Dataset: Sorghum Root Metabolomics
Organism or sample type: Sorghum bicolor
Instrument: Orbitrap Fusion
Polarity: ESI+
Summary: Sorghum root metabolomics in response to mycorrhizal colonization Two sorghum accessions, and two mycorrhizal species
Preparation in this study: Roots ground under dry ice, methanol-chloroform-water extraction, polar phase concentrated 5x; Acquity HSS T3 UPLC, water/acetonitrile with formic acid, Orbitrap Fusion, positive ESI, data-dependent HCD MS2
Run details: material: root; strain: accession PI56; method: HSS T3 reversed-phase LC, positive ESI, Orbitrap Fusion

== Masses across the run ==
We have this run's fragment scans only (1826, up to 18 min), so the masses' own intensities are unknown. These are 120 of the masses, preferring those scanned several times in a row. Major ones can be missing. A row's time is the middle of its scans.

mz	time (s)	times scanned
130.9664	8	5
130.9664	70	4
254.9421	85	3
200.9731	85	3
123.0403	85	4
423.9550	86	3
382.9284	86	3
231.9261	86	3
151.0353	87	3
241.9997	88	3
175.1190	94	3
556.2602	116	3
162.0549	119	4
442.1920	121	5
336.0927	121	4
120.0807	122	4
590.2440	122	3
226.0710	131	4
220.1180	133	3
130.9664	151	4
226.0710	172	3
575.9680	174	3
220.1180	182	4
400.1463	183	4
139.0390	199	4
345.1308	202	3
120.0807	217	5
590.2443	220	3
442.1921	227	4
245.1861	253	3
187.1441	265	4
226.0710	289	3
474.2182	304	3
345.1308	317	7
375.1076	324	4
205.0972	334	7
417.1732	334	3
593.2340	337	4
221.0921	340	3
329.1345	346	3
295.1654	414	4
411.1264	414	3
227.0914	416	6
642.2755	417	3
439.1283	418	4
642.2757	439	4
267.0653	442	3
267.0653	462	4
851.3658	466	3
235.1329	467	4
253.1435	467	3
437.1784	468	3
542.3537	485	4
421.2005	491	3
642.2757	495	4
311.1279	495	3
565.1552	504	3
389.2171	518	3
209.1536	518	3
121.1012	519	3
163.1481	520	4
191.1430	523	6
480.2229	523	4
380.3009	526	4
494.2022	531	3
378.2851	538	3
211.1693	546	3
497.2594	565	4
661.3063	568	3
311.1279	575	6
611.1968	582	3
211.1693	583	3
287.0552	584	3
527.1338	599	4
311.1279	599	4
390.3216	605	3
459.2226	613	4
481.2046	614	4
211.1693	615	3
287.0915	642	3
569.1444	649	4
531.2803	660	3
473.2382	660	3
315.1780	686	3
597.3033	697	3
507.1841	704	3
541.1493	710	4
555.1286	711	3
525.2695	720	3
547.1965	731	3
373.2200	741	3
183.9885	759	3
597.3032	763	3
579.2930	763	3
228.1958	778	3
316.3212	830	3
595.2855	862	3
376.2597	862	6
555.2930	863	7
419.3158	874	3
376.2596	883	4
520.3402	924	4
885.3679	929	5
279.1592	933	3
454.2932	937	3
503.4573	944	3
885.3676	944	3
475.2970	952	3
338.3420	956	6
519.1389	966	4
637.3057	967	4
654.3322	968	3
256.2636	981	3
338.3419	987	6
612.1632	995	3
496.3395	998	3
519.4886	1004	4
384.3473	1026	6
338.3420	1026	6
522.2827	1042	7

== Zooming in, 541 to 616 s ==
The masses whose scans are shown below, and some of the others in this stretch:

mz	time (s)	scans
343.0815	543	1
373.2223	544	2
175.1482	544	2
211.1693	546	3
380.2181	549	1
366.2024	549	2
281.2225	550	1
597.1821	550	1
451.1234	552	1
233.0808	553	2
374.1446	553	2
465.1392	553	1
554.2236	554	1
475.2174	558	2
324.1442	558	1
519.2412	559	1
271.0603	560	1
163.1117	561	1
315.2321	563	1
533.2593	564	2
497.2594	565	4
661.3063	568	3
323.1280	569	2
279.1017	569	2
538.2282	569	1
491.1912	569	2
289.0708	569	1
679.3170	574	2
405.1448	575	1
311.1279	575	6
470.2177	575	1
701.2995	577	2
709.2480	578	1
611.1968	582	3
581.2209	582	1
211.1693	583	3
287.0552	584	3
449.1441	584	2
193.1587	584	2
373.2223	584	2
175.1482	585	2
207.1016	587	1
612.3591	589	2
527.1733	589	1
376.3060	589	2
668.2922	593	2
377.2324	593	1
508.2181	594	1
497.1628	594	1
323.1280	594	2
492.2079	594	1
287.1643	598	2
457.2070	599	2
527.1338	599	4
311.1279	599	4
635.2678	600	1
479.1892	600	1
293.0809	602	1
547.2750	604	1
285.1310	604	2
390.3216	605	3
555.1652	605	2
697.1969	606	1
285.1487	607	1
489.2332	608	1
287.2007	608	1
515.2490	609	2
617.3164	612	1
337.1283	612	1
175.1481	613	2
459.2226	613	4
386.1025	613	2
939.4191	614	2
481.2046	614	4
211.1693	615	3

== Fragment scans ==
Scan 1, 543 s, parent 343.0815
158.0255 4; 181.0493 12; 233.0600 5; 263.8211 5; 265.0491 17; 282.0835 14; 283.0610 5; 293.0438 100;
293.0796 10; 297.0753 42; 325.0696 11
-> The ion is C18H15O7+. Estimated probability 0.98.
Peak assignments: 181.0493 C9H9O4+; 265.0491 C16H9O4+ loss of C2H6O3; 293.0438 C17H9O5+; 297.0753 C17H13O5+ loss of CH2O2; 325.0696 C18H13O6+ loss of H2O
Candidates for C18H14O7 [M+H]+, with the chance of each: COc1cc2oc3c(c(=O)c2c(O)c1C)-c1cccc(O)c1OC3O (0.12); COC(=O)C1(O)OC(=O)C(c2ccc(O)cc2)=C1c1ccc(O)cc1 (0.06); not listed (0.82)

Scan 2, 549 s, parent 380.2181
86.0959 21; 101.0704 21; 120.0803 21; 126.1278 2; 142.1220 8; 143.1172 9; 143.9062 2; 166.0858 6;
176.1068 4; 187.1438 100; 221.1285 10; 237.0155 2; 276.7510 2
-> Likely formula C19H29N3O5 ([M+H]+, ion C19H30N3O5+). Estimated probability 0.96. Class: Polypeptides.
Peak assignments: 86.0959 C5H12N+; 101.0704 C4H9N2O+; 120.0803 C8H10N+; 142.1220 C8H16NO+; 143.1172 C7H15N2O+; 166.0858 C9H12NO2+; 187.1438 C9H19N2O2+
Candidates for C19H29N3O5 [M+H]+, with the chance of each: Thr-Ile-Phe, CCC(C)C(NC(=O)C(N)C(C)O)C(=O)NC(Cc1ccccc1)C(=O)O (0.44); Thr-Leu-Phe, CC(C)CC(NC(=O)C(N)C(C)O)C(=O)NC(Cc1ccccc1)C(=O)O (0.07); not listed (0.49)

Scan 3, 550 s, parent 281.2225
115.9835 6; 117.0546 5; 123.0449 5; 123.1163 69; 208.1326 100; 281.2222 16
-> Likely formula C16H28N2O2 ([M+H]+, ion C16H29N2O2+). Estimated probability 0.88.
Peak assignments: 123.1163 C9H15+; 208.1326 C12H18NO2+ loss of C4H11N; 281.2222 precursor

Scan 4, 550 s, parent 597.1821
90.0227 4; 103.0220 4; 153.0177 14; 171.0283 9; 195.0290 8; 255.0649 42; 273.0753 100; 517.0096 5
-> The ion is C27H33O15+. Estimated probability 0.99.
Peak assignments: 153.0177 C7H5O4+; 171.0283 C7H7O5+; 255.0649 C15H11O4+; 273.0753 C15H13O5+

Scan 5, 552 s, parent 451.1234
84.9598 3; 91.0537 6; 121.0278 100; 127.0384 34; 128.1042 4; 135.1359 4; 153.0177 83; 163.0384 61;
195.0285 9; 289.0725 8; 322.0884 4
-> Likely formula C21H22O11 ([M+H]+, ion C21H23O11+). Estimated probability 0.99. Class: Flavonoids.
Peak assignments: 91.0537 C7H7+; 121.0278 C7H5O2+; 127.0384 C6H7O3+; 153.0177 C7H5O4+; 163.0384 C9H7O3+; 195.0285 C9H7O5+

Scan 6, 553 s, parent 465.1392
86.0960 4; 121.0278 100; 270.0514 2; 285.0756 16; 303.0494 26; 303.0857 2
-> Likely formula C22H24O11 ([M+H]+, ion C22H25O11+). Estimated probability 0.91.
Peak assignments: 121.0278 C7H5O2+; 303.0494 C15H11O7+

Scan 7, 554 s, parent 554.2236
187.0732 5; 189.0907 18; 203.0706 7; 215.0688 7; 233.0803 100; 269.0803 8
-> Likely formula C26H32O12 ([M+NH4]+, ion C26H36NO12+). Estimated probability 0.99. Class: Lignan glycosides.
Peak assignments: 189.0907 C12H13O2+; 215.0688 C13H11O3+; 233.0803 C13H13O4+; 269.0803 C16H13O4+

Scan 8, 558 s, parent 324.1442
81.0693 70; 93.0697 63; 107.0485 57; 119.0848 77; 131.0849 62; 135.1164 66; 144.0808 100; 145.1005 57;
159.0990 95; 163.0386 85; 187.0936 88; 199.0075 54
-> Tentative composition C16H22NO6+. Another ion of the same compound would help confirm this. Estimated probability 0.71.
Peak assignments: 81.0693 C6H9+; 93.0697 C7H9+; 107.0485 C7H7O+; 119.0848 C9H11+; 131.0849 C10H11+; 135.1164 C10H15+; 144.0808 C10H10N+; 145.1005 C11H13+; 163.0386 C9H7O3+

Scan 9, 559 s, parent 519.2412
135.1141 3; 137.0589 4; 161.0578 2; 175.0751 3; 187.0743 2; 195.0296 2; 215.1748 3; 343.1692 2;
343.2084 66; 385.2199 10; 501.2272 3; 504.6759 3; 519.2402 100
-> Likely formula C22H40O12 ([M+Na]+, ion C22H40NaO12+). Estimated probability 0.97.
Peak assignments: 137.0589 C8H9O2+; 175.0751 C11H11O2+; 343.2084 C16H32NaO6+; 385.2199 C20H33O7+; 501.2272 C22H38NaO11+ loss of H2O; 519.2402 precursor

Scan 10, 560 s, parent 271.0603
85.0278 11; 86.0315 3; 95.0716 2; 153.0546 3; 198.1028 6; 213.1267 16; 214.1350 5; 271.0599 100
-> Tentative composition C15H11O5+. Another ion of the same compound would help confirm this.

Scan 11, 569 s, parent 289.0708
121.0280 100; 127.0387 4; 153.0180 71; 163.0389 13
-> Likely formula C15H12O6 ([M+H]+, ion C15H13O6+). Estimated probability 1.00.
Peak assignments: 121.0280 C7H5O2+; 153.0180 C7H5O4+; 163.0389 C9H7O3+
Candidates for C15H12O6 [M+H]+, with the chance of each: 2,4,4',6-tetrahydroxydibenzoylmethane, O=C(CC(=O)c1c(O)cc(O)cc1O)c1ccc(O)cc1 (0.15); O=C1C=C(O)C2=C(O)CC(O)(c3ccc(O)cc3)OC2=C1 (0.15); not listed (0.70)

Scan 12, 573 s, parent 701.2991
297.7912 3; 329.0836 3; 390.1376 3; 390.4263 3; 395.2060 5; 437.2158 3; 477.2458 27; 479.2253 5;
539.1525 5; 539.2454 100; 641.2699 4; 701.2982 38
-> Likely formula C31H50O16 ([M+Na]+, ion C31H50NaO16+). Estimated probability 0.98.
Peak assignments: 477.2458 C26H37O8+; 479.2253 C25H35O9+; 701.2982 precursor

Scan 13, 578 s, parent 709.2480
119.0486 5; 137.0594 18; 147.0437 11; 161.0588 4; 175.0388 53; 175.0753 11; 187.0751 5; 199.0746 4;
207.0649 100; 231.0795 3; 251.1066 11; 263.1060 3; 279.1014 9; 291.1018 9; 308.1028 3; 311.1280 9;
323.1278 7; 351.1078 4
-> The ion is C37H41O14+. Estimated probability 0.96. Class: 2-arylbenzofuran flavonoids.
Peak assignments: 119.0486 C8H7O+; 137.0594 C8H9O2+; 147.0437 C9H7O2+; 161.0588 C10H9O2+; 175.0388 C10H7O3+; 175.0753 C11H11O2+; 187.0751 C12H11O2+; 207.0649 C11H11O4+

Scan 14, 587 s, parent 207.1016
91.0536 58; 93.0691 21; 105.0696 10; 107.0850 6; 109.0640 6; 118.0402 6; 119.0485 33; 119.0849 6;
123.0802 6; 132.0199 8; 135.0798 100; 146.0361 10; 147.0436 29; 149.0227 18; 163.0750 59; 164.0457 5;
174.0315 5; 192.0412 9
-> The ion is C12H15O3+. Estimated probability 0.99.
Peak assignments: 91.0536 C7H7+; 93.0691 C7H9+; 105.0696 C8H9+; 107.0850 C8H11+; 109.0640 C7H9O+ loss of C5H6O2; 119.0485 C8H7O+ loss of C4H8O2; 119.0849 C9H11+ loss of C3H4O3; 123.0802 C8H11O+ loss of C4H4O2; 135.0798 C9H11O+ loss of C3H4O2; 147.0436 C9H7O2+ loss of C3H8O; 149.0227 C8H5O3+ loss of C4H10; 163.0750 C10H11O2+ loss of C2H4O

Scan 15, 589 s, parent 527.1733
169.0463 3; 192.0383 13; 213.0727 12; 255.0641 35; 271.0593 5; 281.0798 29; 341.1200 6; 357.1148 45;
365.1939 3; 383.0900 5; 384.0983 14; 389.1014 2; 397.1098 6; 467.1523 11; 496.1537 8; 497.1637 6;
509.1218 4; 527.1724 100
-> Likely formula C22H32O13 ([M+Na]+, ion C22H32NaO13+). Estimated probability 0.97.
Peak assignments: 169.0463 C6H10NaO4+; 192.0383 C8H9NaO4+•; 213.0727 C8H14NaO5+; 255.0641 C15H11O4+; 271.0593 C15H11O5+; 281.0798 C17H13O4+; 341.1200 C14H22NaO8+; 357.1148 C14H22NaO9+; 365.1939 C20H29O6+; 397.1098 C16H22NaO10+; 467.1523 C22H27O11+; 496.1537 C21H29NaO12+•; 527.1724 precursor

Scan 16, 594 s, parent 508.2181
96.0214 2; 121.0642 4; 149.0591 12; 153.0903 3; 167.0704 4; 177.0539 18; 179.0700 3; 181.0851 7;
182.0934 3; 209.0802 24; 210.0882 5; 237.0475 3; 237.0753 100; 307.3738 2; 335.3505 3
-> Likely formula C25H30O10 ([M+NH4]+, ion C25H34NO10+). Estimated probability 0.77.
Peak assignments: 149.0591 C9H9O2+; 177.0539 C10H9O3+; 181.0851 C10H13O3+; 209.0802 C11H13O4+; 237.0753 C12H13O5+

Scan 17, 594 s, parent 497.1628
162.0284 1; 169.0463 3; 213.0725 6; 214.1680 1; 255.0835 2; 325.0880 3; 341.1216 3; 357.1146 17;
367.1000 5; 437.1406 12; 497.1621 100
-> Likely formula C21H30O12 ([M+Na]+, ion C21H30NaO12+). Estimated probability 0.99.
Peak assignments: 169.0463 C6H10NaO4+; 213.0725 C8H14NaO5+; 255.0835 C10H16NaO6+; 325.0880 C13H18NaO8+; 341.1216 C16H21O8+; 357.1146 C14H22NaO9+; 367.1000 C17H19O9+; 437.1406 C19H26NaO10+ loss of C2H4O2; 497.1621 precursor

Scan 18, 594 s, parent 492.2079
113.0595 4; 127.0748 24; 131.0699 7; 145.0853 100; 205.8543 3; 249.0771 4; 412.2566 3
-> Comes out with scan 17, and together they fit one molecule, C21H30O12, as [M+Na]+ there and [M+NH4]+ here. The ion is then C21H34NO12+.
Peak assignments: 113.0595 C6H9O2+; 127.0748 C7H11O2+; 131.0699 C6H11O3+; 145.0853 C7H13O3+

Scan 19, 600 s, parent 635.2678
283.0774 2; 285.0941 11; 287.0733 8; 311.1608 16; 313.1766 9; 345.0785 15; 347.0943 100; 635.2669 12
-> Likely formula C30H44O13 ([M+Na]+, ion C30H44NaO13+). Estimated probability 0.98.
Peak assignments: 285.0941 C11H18NaO7+; 287.0733 C10H16NaO8+; 311.1608 C18H24NaO3+; 313.1766 C18H26NaO3+; 345.0785 C12H18NaO10+; 347.0943 C12H20NaO10+; 635.2669 precursor

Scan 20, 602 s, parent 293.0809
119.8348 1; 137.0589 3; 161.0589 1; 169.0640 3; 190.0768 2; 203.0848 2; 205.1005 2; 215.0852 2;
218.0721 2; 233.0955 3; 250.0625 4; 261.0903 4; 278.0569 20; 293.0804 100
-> The ion is C18H13O4+. Estimated probability 0.98.
Peak assignments: 161.0589 C10H9O2+; 169.0640 C12H9O+; 203.0848 C16H11+ loss of C2H2O4; 205.1005 C16H13+ loss of C2O4; 215.0852 C17H11+ loss of CH2O4; 278.0569 C17H10O4+•; 293.0804 precursor

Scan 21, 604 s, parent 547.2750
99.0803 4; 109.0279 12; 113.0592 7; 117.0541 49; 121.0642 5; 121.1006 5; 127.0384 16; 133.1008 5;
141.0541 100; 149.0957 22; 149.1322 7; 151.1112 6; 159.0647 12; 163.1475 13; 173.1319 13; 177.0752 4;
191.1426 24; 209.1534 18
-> The ion is C26H43O12+. Estimated probability 1.00. Class: Saccharolipids.
Peak assignments: 99.0803 C6H11O+; 109.0279 C6H5O2+; 113.0592 C6H9O2+; 117.0541 C5H9O3+; 121.0642 C8H9O+; 121.1006 C9H13+; 127.0384 C6H7O3+; 133.1008 C10H13+; 141.0541 C7H9O3+; 149.0957 C10H13O+; 149.1322 C11H17+; 151.1112 C10H15O+; 159.0647 C7H11O4+; 163.1475 C12H19+; 173.1319 C13H17+; 177.0752 C7H13O5+; 191.1426 C13H19O+; 209.1534 C13H21O2+

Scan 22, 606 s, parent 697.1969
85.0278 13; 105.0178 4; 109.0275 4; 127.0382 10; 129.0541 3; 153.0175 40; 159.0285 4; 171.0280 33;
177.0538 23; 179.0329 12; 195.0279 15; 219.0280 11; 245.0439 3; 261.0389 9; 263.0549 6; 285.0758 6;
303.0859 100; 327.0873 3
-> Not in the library, but it fragments like a known compound (COc1cc(C2CC(=O)c3c(O)cc(OC4OC(COC(=O)CC(C)(O)CC(=O)O)C(O)C(O)C4OC4OC(C)C(O)C(O)C4O)cc3O2)ccc1O) offset by -58.0419 = -C3H6O. Ion C31H37O18+, neutral C31H36O18. Treat the relationship as a lead only.
Peak assignments: 85.0278 C4H5O2+; 105.0178 C3H5O4+; 109.0275 C6H5O2+; 127.0382 C6H7O3+; 129.0541 C6H9O3+; 153.0175 C7H5O4+; 171.0280 C7H7O5+; 177.0538 C10H9O3+; 179.0329 C9H7O4+; 195.0279 C9H7O5+; 219.0280 C11H7O5+; 245.0439 C13H9O5+; 261.0389 C13H9O6+; 303.0859 C16H15O6+

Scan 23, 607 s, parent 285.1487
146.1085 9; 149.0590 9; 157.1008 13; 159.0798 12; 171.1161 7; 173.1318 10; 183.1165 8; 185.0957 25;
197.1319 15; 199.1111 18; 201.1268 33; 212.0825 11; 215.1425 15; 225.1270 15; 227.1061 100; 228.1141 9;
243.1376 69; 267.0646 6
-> The ion is C18H21O3+. Estimated probability 0.98.
Peak assignments: 149.0590 C9H9O2+; 157.1008 C12H13+; 159.0798 C11H11O+; 171.1161 C13H15+; 173.1318 C13H17+; 183.1165 C14H15+; 185.0957 C13H13O+; 197.1319 C15H17+ loss of C3H4O3; 199.1111 C14H15O+ loss of C4H6O2; 201.1268 C14H17O+ loss of C4H4O2; 212.0825 C14H12O2+•; 215.1425 C15H19O+ loss of C3H2O2; 225.1270 C16H17O+ loss of C2H4O2; 227.1061 C15H15O2+ loss of C3H6O; 243.1376 C16H19O2+ loss of C2H2O

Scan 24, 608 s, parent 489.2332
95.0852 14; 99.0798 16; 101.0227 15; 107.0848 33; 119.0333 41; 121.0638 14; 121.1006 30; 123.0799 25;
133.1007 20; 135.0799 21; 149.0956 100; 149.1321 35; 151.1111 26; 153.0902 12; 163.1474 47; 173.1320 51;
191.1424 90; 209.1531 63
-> The ion is C23H37O11+. Estimated probability 0.99.
Peak assignments: 95.0852 C7H11+; 99.0798 C6H11O+; 101.0227 C4H5O3+; 107.0848 C8H11+; 119.0333 C4H7O4+; 121.0638 C8H9O+; 121.1006 C9H13+; 123.0799 C8H11O+; 133.1007 C10H13+; 135.0799 C9H11O+; 149.0956 C10H13O+; 149.1321 C11H17+; 151.1111 C10H15O+; 153.0902 C9H13O2+; 163.1474 C12H19+; 173.1320 C13H17+; 191.1424 C13H19O+; 209.1531 C13H21O2+

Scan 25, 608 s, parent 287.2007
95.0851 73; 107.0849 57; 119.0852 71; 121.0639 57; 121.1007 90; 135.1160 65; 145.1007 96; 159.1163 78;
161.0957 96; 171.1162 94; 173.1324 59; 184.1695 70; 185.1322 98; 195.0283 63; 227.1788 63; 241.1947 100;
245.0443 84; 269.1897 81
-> The ion is C19H27O2+. Estimated probability 0.99.
Peak assignments: 95.0851 C7H11+; 107.0849 C8H11+; 119.0852 C9H11+; 121.0639 C8H9O+; 121.1007 C9H13+; 135.1160 C10H15+; 145.1007 C11H13+; 159.1163 C12H15+; 161.0957 C11H13O+; 171.1162 C13H15+; 173.1324 C13H17+; 185.1322 C14H17+; 227.1788 C17H23+ loss of C2H4O2; 241.1947 C18H25+ loss of CH2O2; 269.1897 C19H25O+ loss of H2O

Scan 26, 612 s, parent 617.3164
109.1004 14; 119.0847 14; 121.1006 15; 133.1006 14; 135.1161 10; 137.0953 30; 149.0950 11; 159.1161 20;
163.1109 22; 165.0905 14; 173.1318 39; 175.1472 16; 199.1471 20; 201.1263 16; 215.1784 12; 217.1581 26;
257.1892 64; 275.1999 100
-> The ion is C30H49O13+. Estimated probability 0.97.
Peak assignments: 109.1004 C8H13+; 119.0847 C9H11+; 121.1006 C9H13+; 133.1006 C10H13+; 135.1161 C10H15+; 137.0953 C9H13O+; 149.0950 C10H13O+; 159.1161 C12H15+; 163.1109 C11H15O+; 165.0905 C10H13O2+; 173.1318 C13H17+; 175.1472 C13H19+; 199.1471 C15H19+; 201.1263 C14H17O+; 215.1784 C16H23+; 217.1581 C15H21O+; 257.1892 C18H25O+; 275.1999 C18H27O2+

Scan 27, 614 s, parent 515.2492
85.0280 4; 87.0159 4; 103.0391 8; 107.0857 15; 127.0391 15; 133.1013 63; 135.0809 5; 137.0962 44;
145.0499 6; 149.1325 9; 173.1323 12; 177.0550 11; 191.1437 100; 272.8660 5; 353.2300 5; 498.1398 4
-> Likely formula C25H38O11 ([M+H]+, ion C25H39O11+). Estimated probability 0.86.
Peak assignments: 85.0280 C4H5O2+; 103.0391 C4H7O3+; 107.0857 C8H11+; 127.0391 C6H7O3+; 133.1013 C10H13+; 137.0962 C9H13O+; 145.0499 C6H9O4+; 149.1325 C11H17+; 173.1323 C13H17+; 353.2300 C20H33O5+
Candidates for C25H38O11 [M+H]+, with the chance of each: CC1=CC(=O)CC(C)(C)C1C=CC(C)OC1OC(COC(=O)CC(C)(O)CC(=O)O)C(O)C(O)C1O (in silico) (0.09); CC1=CC(=O)CC(C)(C)C1C=CC(C)OC1OC(CO)C(O)C(OC(=O)CC(C)(O)CC(=O)O)C1O (in silico) (0.07); not listed (0.84)

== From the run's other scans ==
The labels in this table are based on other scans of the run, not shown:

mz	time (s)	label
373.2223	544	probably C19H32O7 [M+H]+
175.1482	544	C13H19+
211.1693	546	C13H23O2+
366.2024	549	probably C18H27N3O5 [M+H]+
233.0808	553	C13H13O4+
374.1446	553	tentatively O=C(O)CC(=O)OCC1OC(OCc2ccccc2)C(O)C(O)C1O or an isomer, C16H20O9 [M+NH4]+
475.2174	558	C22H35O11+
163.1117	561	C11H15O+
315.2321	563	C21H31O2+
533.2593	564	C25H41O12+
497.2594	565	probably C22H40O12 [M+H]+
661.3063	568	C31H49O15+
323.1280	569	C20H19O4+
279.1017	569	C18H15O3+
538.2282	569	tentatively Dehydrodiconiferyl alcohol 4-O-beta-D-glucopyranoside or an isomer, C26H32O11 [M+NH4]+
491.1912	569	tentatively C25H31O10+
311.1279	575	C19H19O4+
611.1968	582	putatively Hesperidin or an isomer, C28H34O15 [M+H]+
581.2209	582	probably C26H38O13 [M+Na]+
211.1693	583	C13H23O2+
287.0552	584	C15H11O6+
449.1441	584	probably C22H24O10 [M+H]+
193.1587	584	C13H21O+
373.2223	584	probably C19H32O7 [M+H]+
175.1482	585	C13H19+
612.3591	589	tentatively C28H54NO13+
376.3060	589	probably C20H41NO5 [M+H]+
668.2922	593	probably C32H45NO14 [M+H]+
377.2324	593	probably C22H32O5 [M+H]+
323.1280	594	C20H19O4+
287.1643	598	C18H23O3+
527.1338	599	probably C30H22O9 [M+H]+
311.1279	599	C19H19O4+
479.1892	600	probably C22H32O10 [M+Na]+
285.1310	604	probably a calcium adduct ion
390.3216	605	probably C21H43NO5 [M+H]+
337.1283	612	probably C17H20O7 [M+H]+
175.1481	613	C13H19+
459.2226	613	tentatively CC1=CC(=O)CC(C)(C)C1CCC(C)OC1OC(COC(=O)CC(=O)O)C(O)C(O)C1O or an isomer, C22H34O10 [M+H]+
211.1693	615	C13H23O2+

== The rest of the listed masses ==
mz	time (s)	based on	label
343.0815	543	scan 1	C18H15O7+
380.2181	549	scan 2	probably C19H29N3O5 [M+H]+
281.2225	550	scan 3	probably C16H28N2O2 [M+H]+
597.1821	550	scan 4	C27H33O15+
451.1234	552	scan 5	probably C21H22O11 [M+H]+
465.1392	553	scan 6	probably C22H24O11 [M+H]+
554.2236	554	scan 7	probably C26H32O12 [M+NH4]+
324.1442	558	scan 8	tentatively C16H22NO6+
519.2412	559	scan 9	probably C22H40O12 [M+Na]+
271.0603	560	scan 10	tentatively C15H11O5+
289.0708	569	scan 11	probably C15H12O6 [M+H]+
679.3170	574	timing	probably [M+H]+ of the molecule that gives 701.2995 (C31H50O16)
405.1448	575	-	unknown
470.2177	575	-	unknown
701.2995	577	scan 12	probably C31H50O16 [M+Na]+
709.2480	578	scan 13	C37H41O14+
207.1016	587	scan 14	C12H15O3+
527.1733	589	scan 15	probably C22H32O13 [M+Na]+
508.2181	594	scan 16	probably C25H30O10 [M+NH4]+
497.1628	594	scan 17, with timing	probably [M+Na]+ of the molecule that gives 492.2079 (C21H30O12)
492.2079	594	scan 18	probably C21H30O12 [M+NH4]+
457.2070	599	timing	probably [M+H]+ of the molecule that gives 479.1892 (C22H32O10)
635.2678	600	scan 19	probably C30H44O13 [M+Na]+
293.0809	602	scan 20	C18H13O4+
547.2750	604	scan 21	C26H43O12+
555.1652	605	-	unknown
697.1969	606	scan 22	C31H37O18+
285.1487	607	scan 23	C18H21O3+
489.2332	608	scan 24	C23H37O11+
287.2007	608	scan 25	C19H27O2+
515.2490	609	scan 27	probably C25H38O11 [M+H]+
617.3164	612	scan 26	C30H49O13+
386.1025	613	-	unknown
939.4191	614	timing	probably [2M+Na]+ of the molecule that gives 459.2226 (C22H34O10)
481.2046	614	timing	probably [M+Na]+ of the molecule that gives 459.2226 (C22H34O10)

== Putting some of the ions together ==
- At 577 s, 2 masses probably come from one molecule, C31H50O16: 701.2995 [M+Na]+ and 679.3170 [M+H]+.
- At 594 s, 2 masses probably come from one molecule, C21H30O12: 492.2079 [M+NH4]+ and 497.1628 [M+Na]+.
- At 600 s, 2 masses probably come from one molecule, C22H32O10: 479.1892 [M+Na]+ and 457.2070 [M+H]+.
- At 613 s, 3 masses probably come from one molecule, tentatively CC1=CC(=O)CC(C)(C)C1CCC(C)OC1OC(COC(=O)CC(=O)O)C(O)C(O)C1O or an isomer (C22H34O10): 459.2226 [M+H]+, 481.2046 [M+Na]+ and 939.4191 [2M+Na]+.